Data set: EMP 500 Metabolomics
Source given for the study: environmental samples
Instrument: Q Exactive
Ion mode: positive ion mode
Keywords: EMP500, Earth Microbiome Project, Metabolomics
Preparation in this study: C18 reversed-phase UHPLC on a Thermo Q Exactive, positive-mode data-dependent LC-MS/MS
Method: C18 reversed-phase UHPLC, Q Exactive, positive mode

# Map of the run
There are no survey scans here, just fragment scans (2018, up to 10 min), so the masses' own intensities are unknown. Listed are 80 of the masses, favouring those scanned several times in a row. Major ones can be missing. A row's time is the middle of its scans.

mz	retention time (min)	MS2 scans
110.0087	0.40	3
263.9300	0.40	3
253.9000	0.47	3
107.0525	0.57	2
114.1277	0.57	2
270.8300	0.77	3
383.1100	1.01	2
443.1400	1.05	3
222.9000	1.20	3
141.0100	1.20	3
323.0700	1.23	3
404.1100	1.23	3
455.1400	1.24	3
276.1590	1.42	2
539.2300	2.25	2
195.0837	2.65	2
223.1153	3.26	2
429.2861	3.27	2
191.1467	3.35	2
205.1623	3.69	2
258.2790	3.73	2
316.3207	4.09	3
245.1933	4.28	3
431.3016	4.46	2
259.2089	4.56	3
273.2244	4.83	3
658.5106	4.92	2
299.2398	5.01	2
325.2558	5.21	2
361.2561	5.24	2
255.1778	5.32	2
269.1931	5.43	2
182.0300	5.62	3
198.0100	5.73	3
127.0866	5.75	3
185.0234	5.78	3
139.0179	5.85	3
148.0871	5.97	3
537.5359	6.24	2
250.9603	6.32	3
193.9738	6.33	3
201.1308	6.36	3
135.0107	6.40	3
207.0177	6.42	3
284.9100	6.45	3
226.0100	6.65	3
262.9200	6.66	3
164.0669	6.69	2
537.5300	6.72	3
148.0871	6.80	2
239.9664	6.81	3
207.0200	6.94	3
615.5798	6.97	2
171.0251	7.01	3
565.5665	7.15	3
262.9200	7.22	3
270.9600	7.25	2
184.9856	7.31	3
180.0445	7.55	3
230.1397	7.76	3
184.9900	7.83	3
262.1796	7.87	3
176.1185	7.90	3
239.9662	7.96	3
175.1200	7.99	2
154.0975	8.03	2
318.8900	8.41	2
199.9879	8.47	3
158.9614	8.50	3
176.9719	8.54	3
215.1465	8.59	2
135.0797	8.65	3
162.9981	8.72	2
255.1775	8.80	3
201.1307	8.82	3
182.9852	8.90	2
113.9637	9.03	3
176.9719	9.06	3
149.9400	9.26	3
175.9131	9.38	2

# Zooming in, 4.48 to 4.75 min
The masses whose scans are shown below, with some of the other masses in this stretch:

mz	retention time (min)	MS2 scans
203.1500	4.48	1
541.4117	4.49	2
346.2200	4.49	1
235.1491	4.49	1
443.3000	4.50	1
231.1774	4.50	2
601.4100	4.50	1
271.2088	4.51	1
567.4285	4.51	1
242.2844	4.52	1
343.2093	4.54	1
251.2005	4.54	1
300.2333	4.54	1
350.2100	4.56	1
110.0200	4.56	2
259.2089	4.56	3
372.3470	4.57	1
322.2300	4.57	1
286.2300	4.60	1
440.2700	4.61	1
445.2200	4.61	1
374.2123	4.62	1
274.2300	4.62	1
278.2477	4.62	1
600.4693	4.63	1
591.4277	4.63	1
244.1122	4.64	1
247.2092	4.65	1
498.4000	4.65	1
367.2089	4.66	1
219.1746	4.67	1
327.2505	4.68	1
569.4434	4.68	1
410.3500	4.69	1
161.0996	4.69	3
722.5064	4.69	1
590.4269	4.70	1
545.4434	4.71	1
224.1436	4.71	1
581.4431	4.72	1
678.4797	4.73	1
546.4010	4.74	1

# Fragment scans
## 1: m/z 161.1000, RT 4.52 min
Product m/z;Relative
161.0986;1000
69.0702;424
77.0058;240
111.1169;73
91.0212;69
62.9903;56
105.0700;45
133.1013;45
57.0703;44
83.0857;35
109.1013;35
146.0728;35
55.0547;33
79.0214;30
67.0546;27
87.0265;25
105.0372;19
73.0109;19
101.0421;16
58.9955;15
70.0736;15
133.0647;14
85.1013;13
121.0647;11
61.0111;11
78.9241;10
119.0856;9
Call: C8H17OS+; most likely C8H16OS as [M+H]+. No structure assigned.
Peaks: 55.0547: C4H7+ loss of C4H10OS; 57.0703: C4H9+ loss of C4H8OS; 62.9903: CH3OS+ loss of C7H14; 67.0546: C5H7+; 69.0702: C5H9+ loss of C3H8OS; 73.0109: C3H5S+ loss of C5H12O; 77.0058: C2H5OS+ loss of C6H12; 79.0214: C2H7OS+ loss of C6H10; 83.0857: C6H11+ loss of C2H6OS; 87.0265: C4H7S+ loss of C4H10O; 91.0212: C3H7OS+ loss of C5H10; 105.0372: C4H9OS+ loss of C4H8; 109.1013: C8H13+; 111.1169: C8H15+ loss of H2OS; 161.0986: precursor
Structure candidates for C8H16OS [M+H]+, most likely first: 1-sulfinyloctane, CCCCCCCC=S=O, p=22%; 3-butyl-1-oxido-2,3,4,5-tetrahydrothiophen-1-ium, CCCCC1CC[S+]([O-])C1, p=4%; 2,4,6-trimethylthiane 1-oxide, CC1CC(C)S(=O)C(C)C1, p=4%; something else, p=70%

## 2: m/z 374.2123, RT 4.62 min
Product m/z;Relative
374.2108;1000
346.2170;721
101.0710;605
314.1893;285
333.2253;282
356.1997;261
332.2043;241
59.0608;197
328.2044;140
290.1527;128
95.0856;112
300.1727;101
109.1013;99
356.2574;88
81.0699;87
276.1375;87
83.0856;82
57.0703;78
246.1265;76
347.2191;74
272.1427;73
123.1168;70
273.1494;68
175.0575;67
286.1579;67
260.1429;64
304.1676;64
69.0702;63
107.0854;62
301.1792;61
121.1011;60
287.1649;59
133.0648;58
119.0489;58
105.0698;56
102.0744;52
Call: Losses from the precursor: CO to 346.2170. Low-mass fragments fit 123.1168 C9H15+, 121.1011 C9H13+, 109.1013 C8H13+, 107.0854 C8H11+, 105.0698 C8H9+, 101.0710 C4H9N2O+, 95.0856 C7H11+, 83.0856 C6H11+, 81.0699 C6H9+, 69.0702 C5H9+, 59.0608 C2H7N2+, 57.0703 C4H9+.

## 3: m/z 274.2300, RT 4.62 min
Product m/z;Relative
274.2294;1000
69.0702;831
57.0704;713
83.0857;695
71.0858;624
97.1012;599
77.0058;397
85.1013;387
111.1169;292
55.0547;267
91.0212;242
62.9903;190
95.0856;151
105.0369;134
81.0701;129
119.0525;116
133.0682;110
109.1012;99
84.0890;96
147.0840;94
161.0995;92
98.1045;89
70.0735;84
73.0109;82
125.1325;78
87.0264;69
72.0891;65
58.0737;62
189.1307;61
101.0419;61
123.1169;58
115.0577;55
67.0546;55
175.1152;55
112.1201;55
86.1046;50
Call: Low-mass fragments fit 125.1325 C9H17+, 111.1169 C8H15+, 97.1012 C7H13+, 85.1013 C6H13+, 83.0857 C6H11+, 71.0858 C5H11+, 69.0702 C5H9+, 67.0546 C5H7+, 57.0704 C4H9+, 55.0547 C4H7+.

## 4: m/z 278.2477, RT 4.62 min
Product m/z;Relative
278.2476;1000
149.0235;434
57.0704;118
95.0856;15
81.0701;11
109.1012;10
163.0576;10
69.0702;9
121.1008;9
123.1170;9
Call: Composition C18H32NO+; not identified further. This scan alone may not settle the call.

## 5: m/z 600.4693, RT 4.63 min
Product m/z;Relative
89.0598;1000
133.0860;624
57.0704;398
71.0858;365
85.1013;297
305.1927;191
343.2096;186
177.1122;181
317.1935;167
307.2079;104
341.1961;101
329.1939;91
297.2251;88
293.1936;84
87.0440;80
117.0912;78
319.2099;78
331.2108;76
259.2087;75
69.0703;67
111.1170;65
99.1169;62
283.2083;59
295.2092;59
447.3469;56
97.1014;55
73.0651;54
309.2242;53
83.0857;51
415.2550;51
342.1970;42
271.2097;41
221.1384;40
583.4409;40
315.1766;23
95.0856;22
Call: C30H62O10, [M+NH4]+: Polidocanol or an isomer (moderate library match). C(COCCOCCOCCCCCCCCCCCC)OCCOCCOCCOCCOCCOCCO The spectrum does not place double bonds or branches. Compound class: Organooxygen compounds.
Peaks: 57.0704: C4H9+; 69.0703: C5H9+; 71.0858: C5H11+; 73.0651: C4H9O+; 83.0857: C6H11+; 85.1013: C6H13+; 87.0440: C4H7O2+; 89.0598: C4H9O2+; 97.1014: C7H13+; 99.1169: C7H15+; 111.1170: C8H15+; 117.0912: C6H13O2+; 133.0860: C6H13O3+; 177.1122: C8H17O4+; 221.1384: C10H21O5+

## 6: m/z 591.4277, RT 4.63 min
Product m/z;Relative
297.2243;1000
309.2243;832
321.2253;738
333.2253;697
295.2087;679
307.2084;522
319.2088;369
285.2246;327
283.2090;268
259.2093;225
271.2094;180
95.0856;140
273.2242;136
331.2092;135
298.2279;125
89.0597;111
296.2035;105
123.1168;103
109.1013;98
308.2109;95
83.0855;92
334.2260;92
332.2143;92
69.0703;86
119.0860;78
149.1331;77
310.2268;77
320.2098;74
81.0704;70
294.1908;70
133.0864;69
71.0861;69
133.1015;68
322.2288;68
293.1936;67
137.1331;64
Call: Low-mass fragments fit 133.1015 C10H13+, 133.0864 C6H13O3+, 123.1168 C9H15+, 119.0860 C9H11+, 109.1013 C8H13+, 95.0856 C7H11+, 89.0597 C4H9O2+, 83.0855 C6H11+, 81.0704 C6H9+, 71.0861 C5H11+, 69.0703 C5H9+.

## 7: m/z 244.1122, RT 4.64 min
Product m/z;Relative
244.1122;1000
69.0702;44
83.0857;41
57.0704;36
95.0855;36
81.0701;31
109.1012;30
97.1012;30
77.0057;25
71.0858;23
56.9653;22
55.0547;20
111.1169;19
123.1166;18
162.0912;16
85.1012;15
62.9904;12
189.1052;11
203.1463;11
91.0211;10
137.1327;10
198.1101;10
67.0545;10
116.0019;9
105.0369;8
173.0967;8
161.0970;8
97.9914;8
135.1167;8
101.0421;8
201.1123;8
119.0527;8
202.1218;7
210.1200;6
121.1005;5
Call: Tentative formulas, best first: C18H14N+ 0.74; C10H18N3O2S+ 0.19. If C18H14N+: assigned product ions: 67.0545 C5H7+, 55.0547 C4H7+.

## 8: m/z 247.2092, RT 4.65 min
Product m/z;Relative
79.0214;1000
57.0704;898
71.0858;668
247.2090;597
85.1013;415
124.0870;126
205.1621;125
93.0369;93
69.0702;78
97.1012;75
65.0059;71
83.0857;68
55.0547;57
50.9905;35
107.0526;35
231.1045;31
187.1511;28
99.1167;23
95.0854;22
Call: C14H31OS+; most likely C14H30OS as [M+H]+. No structure assigned.
Peaks: 55.0547: C4H7+; 57.0704: C4H9+ loss of C10H22OS; 65.0059: CH5OS+ loss of C13H26; 69.0702: C5H9+; 71.0858: C5H11+ loss of C9H20OS; 79.0214: C2H7OS+ loss of C12H24; 83.0857: C6H11+; 85.1013: C6H13+ loss of C8H18OS; 93.0369: C3H9OS+ loss of C11H22; 97.1012: C7H13+; 205.1621: C11H25OS+ loss of C3H6; 247.2090: precursor
Structure candidates for C14H30OS [M+H]+, most likely first: 1-ethylsulfinyldodecane, CCCCCCCCCCCCS(=O)CC, p=47%; something else, p=53%

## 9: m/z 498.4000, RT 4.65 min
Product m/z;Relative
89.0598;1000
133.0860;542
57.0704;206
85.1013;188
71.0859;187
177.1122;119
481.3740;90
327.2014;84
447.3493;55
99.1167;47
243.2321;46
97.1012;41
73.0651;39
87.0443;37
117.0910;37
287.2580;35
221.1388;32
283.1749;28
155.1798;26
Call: Tentatively CCCCCCCCCCCOCCOCCOCCOCCOCCOCCOCCO or a related isomer (C25H52O8, [M+NH4]+). Likely class: Organooxygen compounds.
Peaks: 57.0704: C4H9+; 71.0859: C5H11+; 85.1013: C6H13+; 89.0598: C4H9O2+; 97.1012: C7H13+; 99.1167: C7H15+; 133.0860: C6H13O3+; 177.1122: C8H17O4+; 243.2321: C15H31O2+; 327.2014: C14H31O8+ loss of C11H25N; 481.3740: C25H53O8+ loss of NH3

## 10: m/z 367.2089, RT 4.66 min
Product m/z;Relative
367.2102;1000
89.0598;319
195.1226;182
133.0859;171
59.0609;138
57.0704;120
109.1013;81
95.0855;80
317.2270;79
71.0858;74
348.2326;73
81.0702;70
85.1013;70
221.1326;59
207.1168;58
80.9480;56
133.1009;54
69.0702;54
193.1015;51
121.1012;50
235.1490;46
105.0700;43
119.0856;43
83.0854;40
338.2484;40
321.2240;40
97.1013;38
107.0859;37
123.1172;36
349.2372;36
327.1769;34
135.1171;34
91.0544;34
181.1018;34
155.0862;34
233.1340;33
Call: Best ion formula, uncertain: C18H32NaO6+.
Peaks: 57.0704: C4H9+; 69.0702: C5H9+; 71.0858: C5H11+; 81.0702: C6H9+; 83.0854: C6H11+; 85.1013: C6H13+; 89.0598: C4H9O2+; 91.0544: C7H7+; 95.0855: C7H11+; 97.1013: C7H13+; 105.0700: C8H9+; 107.0859: C8H11+; 109.1013: C8H13+; 119.0856: C9H11+; 121.1012: C9H13+; 123.1172: C9H15+; 133.0859: C6H13O3+; 133.1009: C10H13+; 135.1171: C10H15+; 155.0862: C12H11+; 181.1018: C14H13+; 193.1015: C15H13+; 195.1226: C8H19O5+ loss of C10H13NaO; 327.1769: C15H28NaO6+ loss of C3H4; 367.2102: precursor

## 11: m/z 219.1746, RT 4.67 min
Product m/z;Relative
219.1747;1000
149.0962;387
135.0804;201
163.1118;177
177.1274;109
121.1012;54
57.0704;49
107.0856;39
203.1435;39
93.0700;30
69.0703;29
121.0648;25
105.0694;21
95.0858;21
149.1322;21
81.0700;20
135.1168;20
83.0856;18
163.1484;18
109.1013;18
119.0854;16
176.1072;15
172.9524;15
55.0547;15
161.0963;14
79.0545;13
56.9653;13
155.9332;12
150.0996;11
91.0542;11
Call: Composition C15H23O+; not identified further.
Peaks: 57.0704: C4H9+ loss of C11H14O; 69.0703: C5H9+ loss of C10H14O; 81.0700: C6H9+ loss of C9H14O; 83.0856: C6H11+ loss of C9H12O; 93.0700: C7H9+ loss of C8H14O; 95.0858: C7H11+ loss of C8H12O; 105.0694: C8H9+ loss of C7H14O; 107.0856: C8H11+ loss of C7H12O; 109.1013: C8H13+ loss of C7H10O; 119.0854: C9H11+ loss of C6H12O; 121.0648: C8H9O+ loss of C7H14; 121.1012: C9H13+ loss of C6H10O; 135.0804: C9H11O+ loss of C6H12; 135.1168: C10H15+ loss of C5H8O; 149.0962: C10H13O+ loss of C5H10; 149.1322: C11H17+ loss of C4H6O; 163.1118: C11H15O+ loss of C4H8; 163.1484: C12H19+ loss of C3H4O; 177.1274: C12H17O+ loss of C3H6; 203.1435: C14H19O+ loss of CH4; 219.1747: precursor

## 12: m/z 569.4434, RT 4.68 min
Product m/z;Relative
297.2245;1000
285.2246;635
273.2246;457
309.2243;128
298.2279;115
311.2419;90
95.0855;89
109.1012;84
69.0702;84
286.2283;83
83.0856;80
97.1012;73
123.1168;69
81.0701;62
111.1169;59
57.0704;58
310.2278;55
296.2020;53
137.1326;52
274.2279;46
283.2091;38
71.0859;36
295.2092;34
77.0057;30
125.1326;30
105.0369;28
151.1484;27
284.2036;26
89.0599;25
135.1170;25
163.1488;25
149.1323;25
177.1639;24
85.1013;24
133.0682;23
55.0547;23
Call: The ion at 285.2246 would be the monomer if this is a proton-bound dimer. Low-mass fragments fit 137.1326 C10H17+, 123.1168 C9H15+, 111.1169 C8H15+, 109.1012 C8H13+, 97.1012 C7H13+, 95.0855 C7H11+, 83.0856 C6H11+, 81.0701 C6H9+, 69.0702 C5H9+, 57.0704 C4H9+.

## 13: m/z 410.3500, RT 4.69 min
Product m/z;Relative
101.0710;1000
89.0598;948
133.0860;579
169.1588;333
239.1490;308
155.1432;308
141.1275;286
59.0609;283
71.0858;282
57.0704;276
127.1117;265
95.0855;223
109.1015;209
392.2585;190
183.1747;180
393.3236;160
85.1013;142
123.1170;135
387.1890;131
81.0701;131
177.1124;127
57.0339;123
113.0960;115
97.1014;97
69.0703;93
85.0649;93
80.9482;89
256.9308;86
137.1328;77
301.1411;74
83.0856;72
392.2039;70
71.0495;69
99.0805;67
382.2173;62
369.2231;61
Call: Losses from the precursor: NH3 to 393.3236. Low-mass fragments fit 169.1588 C11H21O+, 155.1432 C10H19O+, 141.1275 C9H17O+, 137.1328 C10H17+, 133.0860 C6H13O3+, 127.1117 C8H15O+, 123.1170 C9H15+, 113.0960 C7H13O+, 109.1015 C8H13+, 101.0710 C4H9N2O+, 99.0805 C6H11O+, 97.1014 C7H13+, 95.0855 C7H11+, 89.0598 C4H9O2+, 85.1013 C6H13+, 85.0649 C5H9O+, 83.0856 C6H11+, 81.0701 C6H9+, 71.0858 C5H11+, 71.0495 C4H7O+, 69.0703 C5H9+, 59.0609 C2H7N2+, 57.0704 C4H9+, 57.0339 C3H5O+. Often a marker: 133.0860 (polyethylene glycol unit), 89.0598 (polyethylene glycol unit); isomers are possible.

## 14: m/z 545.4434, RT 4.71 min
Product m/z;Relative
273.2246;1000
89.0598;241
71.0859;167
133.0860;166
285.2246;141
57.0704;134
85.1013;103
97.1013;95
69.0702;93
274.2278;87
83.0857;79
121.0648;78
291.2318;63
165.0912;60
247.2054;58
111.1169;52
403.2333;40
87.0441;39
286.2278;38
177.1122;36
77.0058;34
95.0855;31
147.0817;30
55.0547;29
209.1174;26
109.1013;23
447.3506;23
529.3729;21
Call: The ion at 273.2246 would be the monomer if this is a proton-bound dimer. Low-mass fragments fit 165.0912 C10H13O2+, 133.0860 C6H13O3+, 121.0648 C8H9O+, 111.1169 C8H15+, 97.1013 C7H13+, 89.0598 C4H9O2+, 85.1013 C6H13+, 83.0857 C6H11+, 71.0859 C5H11+, 69.0702 C5H9+, 57.0704 C4H9+. Often a marker: 133.0860 (polyethylene glycol unit), 89.0598 (polyethylene glycol unit); isomers are possible.

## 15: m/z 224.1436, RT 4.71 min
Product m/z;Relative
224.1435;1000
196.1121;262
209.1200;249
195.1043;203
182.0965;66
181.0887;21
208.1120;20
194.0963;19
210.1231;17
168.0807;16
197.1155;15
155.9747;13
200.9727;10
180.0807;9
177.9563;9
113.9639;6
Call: C16H18N+; most likely C16H17N as [M+H]+. No structure assigned.
Peaks: 168.0807: C12H10N+ loss of C4H8; 182.0965: C13H12N+ loss of C3H6; 194.0963: C14H12N+ loss of C2H6; 195.1043: C14H13N+•; 196.1121: C14H14N+ loss of C2H4; 208.1120: C15H14N+ loss of CH4; 209.1200: C15H15N+•; 224.1435: precursor

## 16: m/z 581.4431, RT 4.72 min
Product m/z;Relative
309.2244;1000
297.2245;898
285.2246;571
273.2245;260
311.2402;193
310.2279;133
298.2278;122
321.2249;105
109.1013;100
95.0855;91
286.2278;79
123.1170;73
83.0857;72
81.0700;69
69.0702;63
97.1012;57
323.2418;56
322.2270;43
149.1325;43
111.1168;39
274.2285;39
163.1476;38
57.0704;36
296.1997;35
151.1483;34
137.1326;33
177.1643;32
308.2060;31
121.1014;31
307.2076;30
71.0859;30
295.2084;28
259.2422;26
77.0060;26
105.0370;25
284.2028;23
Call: Low-mass fragments fit 123.1170 C9H15+, 109.1013 C8H13+, 97.1012 C7H13+, 95.0855 C7H11+, 83.0857 C6H11+, 81.0700 C6H9+, 69.0702 C5H9+.

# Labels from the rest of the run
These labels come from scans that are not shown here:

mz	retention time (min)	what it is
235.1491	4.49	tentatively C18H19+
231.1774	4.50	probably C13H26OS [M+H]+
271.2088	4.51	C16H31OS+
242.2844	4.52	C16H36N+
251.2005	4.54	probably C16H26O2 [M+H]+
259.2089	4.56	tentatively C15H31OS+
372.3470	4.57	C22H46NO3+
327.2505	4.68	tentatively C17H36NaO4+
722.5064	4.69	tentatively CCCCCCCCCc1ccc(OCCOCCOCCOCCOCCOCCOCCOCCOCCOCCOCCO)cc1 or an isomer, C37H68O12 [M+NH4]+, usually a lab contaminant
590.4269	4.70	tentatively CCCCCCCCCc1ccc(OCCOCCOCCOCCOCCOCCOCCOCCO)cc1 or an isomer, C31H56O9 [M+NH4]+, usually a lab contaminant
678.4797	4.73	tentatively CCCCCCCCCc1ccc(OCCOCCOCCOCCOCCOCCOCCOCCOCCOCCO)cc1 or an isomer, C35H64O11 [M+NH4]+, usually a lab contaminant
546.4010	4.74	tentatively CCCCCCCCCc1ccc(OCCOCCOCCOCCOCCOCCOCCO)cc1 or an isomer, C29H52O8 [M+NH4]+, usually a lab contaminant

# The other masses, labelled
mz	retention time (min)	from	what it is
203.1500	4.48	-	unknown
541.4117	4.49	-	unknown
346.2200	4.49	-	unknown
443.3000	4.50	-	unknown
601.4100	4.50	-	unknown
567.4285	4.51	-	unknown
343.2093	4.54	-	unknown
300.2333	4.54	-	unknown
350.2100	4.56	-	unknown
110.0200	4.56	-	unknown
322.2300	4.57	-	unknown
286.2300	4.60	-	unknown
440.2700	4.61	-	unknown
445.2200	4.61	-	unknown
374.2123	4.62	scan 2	unknown
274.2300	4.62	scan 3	unknown
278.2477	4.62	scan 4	probably C18H32NO+
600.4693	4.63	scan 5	tentatively Polidocanol or an isomer, C30H62O10 [M+NH4]+, usually a lab contaminant
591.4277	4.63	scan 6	unknown
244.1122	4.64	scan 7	unknown
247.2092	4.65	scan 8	probably C14H30OS [M+H]+
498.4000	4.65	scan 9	tentatively CCCCCCCCCCCOCCOCCOCCOCCOCCOCCOCCO or an isomer, C25H52O8 [M+NH4]+, usually a lab contaminant
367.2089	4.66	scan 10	tentatively C18H32NaO6+
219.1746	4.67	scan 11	C15H23O+
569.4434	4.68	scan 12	unknown
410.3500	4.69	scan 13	unknown
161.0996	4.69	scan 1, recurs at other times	probably C8H16OS [M+H]+ (perhaps background, or a peak's tail)
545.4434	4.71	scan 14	unknown
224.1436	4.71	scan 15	probably C16H17N [M+H]+
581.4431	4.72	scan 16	unknown